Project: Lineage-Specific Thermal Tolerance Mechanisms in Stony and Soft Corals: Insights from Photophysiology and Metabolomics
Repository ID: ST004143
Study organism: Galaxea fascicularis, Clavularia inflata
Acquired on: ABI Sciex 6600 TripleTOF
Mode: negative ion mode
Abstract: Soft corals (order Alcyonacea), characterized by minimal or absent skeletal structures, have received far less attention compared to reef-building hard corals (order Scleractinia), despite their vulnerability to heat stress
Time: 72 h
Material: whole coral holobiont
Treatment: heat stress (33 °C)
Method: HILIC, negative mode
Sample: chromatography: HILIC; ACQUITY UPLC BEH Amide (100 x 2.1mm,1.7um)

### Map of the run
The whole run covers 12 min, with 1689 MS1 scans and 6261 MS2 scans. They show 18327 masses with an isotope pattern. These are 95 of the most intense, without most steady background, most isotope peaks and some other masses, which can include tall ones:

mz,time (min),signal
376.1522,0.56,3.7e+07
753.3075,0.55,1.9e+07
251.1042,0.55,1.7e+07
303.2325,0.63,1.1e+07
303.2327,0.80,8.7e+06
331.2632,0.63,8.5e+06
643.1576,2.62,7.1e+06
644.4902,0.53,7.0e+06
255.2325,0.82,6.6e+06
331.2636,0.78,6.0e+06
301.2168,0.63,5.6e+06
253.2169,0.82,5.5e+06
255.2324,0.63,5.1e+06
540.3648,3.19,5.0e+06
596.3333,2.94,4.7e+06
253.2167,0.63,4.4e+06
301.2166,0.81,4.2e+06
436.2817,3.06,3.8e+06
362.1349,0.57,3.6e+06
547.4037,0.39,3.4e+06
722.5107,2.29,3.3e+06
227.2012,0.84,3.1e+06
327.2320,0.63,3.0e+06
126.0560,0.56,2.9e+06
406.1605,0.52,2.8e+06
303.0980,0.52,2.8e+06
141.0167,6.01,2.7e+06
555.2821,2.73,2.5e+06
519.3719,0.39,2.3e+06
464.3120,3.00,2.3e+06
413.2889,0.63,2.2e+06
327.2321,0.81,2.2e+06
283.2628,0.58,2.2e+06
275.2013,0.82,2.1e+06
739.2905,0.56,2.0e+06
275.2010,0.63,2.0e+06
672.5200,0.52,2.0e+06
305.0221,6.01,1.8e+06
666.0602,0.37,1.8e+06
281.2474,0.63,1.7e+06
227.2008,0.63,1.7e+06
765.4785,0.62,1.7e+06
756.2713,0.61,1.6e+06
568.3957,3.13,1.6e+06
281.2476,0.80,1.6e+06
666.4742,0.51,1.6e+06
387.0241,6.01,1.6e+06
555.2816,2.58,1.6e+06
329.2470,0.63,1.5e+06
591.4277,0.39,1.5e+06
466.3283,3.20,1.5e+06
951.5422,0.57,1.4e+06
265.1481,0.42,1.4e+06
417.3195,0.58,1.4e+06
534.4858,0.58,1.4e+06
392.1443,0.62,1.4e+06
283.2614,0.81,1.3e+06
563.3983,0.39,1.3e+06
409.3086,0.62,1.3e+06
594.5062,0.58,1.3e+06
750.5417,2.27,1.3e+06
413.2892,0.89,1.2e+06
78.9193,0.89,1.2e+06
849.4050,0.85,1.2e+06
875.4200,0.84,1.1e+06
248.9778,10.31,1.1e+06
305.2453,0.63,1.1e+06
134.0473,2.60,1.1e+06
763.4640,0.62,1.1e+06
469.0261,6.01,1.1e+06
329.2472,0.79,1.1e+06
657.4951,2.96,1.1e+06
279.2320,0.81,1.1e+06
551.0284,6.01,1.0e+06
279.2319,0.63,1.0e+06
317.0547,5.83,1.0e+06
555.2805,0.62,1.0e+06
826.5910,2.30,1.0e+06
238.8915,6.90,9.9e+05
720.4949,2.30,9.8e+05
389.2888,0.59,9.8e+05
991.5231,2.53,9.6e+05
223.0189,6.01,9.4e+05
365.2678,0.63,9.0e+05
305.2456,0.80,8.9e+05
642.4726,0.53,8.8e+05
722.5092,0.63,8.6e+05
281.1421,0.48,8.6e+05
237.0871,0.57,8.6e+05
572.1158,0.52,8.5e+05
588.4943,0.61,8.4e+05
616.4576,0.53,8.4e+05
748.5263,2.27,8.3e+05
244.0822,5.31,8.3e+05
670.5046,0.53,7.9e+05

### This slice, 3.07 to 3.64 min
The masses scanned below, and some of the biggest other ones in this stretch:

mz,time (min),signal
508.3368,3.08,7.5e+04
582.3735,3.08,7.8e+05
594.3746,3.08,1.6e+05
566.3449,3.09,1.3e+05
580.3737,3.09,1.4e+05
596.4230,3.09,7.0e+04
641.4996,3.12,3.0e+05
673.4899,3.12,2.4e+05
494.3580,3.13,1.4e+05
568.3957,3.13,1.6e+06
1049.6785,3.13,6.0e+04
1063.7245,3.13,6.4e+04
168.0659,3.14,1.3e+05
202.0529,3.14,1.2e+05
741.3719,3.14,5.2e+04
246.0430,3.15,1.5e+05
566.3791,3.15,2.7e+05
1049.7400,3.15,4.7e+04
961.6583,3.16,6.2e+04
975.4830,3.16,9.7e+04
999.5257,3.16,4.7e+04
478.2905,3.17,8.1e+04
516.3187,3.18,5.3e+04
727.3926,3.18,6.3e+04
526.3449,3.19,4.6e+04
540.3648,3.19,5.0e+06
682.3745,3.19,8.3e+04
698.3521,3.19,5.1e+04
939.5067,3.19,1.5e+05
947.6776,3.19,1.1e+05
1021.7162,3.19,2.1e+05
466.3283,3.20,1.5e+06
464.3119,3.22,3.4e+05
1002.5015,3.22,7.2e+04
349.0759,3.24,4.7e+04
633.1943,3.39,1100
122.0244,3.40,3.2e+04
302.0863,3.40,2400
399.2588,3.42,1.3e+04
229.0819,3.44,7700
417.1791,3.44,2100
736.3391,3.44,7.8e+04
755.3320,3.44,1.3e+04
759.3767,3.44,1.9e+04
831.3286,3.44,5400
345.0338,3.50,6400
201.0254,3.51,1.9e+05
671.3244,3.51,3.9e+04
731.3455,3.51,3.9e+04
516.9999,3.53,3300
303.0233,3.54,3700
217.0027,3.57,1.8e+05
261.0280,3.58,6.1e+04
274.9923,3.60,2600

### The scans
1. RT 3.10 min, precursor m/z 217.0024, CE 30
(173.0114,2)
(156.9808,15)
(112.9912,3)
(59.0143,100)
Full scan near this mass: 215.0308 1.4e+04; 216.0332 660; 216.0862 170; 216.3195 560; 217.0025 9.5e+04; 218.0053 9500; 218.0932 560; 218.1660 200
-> Losses from the precursor: C2H4O2 to 156.9808. By mass alone: 59.0143 C2H3O2-.

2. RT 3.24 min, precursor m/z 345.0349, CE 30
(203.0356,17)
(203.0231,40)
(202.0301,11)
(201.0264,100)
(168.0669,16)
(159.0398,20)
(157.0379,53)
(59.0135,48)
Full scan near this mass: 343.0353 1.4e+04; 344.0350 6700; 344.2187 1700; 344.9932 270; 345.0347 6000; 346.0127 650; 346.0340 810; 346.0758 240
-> By mass alone: 59.0135 C2H3O2-.

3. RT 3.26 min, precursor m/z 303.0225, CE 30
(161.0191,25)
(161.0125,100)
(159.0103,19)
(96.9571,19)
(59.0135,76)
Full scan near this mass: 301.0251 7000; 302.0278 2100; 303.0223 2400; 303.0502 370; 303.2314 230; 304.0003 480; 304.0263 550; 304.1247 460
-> By mass alone: 59.0135 C2H3O2-. Ranked ion formulas (unconfirmed): C8H16ClN2O4S2- 0.11.

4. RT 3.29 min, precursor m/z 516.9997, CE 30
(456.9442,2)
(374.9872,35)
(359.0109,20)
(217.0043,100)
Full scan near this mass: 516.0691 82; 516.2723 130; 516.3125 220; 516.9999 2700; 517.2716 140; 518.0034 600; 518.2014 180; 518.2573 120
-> Reads as metal adduct ion.

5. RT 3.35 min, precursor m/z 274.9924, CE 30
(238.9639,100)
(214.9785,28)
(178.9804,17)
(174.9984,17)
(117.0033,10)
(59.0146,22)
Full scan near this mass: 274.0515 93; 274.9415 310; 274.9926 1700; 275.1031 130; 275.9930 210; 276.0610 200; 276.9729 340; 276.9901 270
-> Reads as inorganic or metal-containing ion. This scan alone may not settle the call.

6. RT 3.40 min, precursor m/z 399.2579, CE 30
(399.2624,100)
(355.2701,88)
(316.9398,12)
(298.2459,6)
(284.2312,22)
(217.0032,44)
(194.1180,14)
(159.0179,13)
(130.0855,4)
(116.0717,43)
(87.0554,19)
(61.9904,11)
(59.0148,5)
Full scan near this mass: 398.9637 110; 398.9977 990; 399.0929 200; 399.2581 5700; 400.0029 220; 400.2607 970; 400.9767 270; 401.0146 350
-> Losses from the precursor: CO2 to 355.2701. By mass alone: 116.0717 C5H10NO2-, 87.0554 C3H7N2O-.

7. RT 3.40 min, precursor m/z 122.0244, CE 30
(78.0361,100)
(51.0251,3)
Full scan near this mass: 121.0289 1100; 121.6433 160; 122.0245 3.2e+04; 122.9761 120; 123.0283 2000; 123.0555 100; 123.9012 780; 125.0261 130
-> The ion is C6H4NO2-. This scan alone may not settle the call.

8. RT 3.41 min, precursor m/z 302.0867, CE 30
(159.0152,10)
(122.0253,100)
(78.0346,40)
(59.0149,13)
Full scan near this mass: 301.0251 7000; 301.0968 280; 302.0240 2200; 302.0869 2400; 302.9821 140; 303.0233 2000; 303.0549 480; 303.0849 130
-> Tentative composition C12H16NO8-.
Peak formulas, by exact mass: m/z 122.0253 C6H4NO2-; m/z 78.0346 C5H4N-
Ranked candidates for C12H17NO8 [M-H]-: O=C(OC(O)C(O)C(O)C(O)C(O)CO)c1cccnc1: 43%; none of these: 57%

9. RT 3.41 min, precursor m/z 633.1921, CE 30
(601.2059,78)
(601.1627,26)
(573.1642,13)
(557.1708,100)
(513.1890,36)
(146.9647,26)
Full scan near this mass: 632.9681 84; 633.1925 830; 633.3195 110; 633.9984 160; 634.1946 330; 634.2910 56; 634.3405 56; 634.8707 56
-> Unknown.

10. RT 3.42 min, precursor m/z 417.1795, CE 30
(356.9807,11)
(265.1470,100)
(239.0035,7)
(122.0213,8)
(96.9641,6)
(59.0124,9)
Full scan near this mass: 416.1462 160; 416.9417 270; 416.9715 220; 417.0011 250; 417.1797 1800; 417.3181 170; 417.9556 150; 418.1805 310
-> Ranked ion formulas (unconfirmed): C17H29N4O6S- 0.09.

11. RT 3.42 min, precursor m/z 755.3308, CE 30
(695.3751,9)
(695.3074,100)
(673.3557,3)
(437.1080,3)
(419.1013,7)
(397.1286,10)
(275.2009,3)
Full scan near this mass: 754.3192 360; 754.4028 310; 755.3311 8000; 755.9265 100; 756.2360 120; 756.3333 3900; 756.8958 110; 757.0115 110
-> Ranked ion formulas (unconfirmed): C37H57O12P2- 0.34.

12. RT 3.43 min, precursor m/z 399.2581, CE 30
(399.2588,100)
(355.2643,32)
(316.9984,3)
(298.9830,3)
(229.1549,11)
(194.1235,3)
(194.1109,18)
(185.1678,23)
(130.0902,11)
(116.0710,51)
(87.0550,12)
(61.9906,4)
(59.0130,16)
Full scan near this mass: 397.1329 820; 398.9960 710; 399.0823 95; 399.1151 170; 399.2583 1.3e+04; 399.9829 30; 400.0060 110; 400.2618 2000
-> By mass alone: 116.0710 C5H10NO2-, 59.0130 C2H3O2-.

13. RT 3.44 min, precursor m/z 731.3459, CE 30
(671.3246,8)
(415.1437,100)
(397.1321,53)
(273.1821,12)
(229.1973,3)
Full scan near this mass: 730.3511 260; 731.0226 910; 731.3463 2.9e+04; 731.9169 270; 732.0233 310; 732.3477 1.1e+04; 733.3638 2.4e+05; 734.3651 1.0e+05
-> Tentative composition C35H55O16-.
Peak formulas, by exact mass: m/z 671.3246 C33H51O14- (loss of C2H4O2); m/z 415.1437 C15H27O13-; m/z 397.1321 C15H25O12-

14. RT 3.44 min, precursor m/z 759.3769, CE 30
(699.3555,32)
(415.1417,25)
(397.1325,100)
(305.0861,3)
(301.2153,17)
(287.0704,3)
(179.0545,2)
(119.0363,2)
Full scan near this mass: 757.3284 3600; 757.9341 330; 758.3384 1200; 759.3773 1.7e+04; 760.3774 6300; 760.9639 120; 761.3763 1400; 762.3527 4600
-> Losses from the precursor: C2H4O2 to 699.3555. Ranked ion formulas (unconfirmed): C31H60N4O15P- 0.19.

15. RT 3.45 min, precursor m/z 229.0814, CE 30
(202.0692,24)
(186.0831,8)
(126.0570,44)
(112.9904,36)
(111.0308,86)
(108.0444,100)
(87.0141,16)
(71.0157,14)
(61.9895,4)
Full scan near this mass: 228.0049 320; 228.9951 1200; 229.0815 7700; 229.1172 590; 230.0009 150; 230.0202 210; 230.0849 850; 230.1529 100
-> Tentative composition C9H13N2O5-. This scan alone may not settle the call.

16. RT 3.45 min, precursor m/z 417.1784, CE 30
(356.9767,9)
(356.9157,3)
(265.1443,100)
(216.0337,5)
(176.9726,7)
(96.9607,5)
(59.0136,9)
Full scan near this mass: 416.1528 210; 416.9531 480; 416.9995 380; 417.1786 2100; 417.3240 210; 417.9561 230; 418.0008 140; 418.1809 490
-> By mass alone: 59.0136 C2H3O2-. Ranked ion formulas (unconfirmed): C16H35O8P2- 0.39.

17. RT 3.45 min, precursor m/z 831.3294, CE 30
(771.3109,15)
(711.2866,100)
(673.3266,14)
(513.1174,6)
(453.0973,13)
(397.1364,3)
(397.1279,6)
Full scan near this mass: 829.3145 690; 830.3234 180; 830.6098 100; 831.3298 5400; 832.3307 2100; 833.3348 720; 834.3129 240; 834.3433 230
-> Tentative composition C38H55O20-. This scan alone may not settle the call.
Peak formulas, by exact mass: m/z 771.3109 C36H51O18- (loss of C2H4O2); m/z 711.2866 C34H47O16-; m/z 453.0973 C27H17O7-; m/z 397.1279 C22H21O7-

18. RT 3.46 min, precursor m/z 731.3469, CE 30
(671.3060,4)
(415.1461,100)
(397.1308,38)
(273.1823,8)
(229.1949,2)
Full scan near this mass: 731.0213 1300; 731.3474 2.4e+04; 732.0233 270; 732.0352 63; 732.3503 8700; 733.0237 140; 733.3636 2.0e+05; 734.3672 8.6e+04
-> Tentative composition C35H55O16-.
Peak formulas, by exact mass: m/z 415.1461 C15H27O13-; m/z 397.1308 C22H21O7-

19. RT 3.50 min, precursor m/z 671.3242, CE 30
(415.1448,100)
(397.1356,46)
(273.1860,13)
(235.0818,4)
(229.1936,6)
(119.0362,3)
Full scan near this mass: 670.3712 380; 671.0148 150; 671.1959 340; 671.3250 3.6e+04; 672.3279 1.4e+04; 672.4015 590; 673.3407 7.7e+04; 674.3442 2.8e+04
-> Tentative composition C33H51O14-.
Peak formulas, by exact mass: m/z 415.1448 C15H27O13-; m/z 397.1356 C15H25O12-; m/z 273.1860 C18H25O2-

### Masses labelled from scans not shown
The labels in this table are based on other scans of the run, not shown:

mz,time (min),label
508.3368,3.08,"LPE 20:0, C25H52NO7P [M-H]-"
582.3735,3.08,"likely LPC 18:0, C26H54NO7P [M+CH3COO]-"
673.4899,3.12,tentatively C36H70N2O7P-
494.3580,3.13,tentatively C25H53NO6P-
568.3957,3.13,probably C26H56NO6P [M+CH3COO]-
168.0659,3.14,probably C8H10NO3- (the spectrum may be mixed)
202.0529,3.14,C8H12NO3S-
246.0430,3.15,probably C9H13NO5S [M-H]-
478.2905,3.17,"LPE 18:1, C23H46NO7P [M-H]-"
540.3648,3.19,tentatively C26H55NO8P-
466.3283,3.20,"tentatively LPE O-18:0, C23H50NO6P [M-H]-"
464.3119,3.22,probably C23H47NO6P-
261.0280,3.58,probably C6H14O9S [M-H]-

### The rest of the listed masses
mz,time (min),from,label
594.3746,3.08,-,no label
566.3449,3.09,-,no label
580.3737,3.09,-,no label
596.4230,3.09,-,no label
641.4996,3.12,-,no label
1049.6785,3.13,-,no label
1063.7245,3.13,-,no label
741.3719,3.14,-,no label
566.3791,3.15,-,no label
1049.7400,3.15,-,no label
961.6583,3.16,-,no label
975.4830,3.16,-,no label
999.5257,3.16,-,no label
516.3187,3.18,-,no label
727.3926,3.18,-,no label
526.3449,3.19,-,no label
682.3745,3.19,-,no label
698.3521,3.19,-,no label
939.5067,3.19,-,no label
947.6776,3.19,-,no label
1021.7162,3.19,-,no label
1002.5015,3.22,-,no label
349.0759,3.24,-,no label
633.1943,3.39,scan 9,no label
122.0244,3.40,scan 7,probably C6H4NO2-
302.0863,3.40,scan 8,tentatively C12H16NO8-
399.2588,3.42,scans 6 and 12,no label
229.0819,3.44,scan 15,tentatively C9H13N2O5-
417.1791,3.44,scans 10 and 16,no label
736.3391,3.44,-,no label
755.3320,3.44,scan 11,no label
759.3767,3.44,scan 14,no label
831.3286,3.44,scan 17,tentatively C38H55O20-
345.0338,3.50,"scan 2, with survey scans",probably an isotope peak of 343.0352
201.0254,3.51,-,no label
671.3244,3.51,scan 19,tentatively C33H51O14-
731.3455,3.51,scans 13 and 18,tentatively C35H55O16-
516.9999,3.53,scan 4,probably a metal adduct ion
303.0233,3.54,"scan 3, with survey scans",probably an isotope peak of 301.0251
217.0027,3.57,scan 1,no label
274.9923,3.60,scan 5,probably an inorganic or metal-containing ion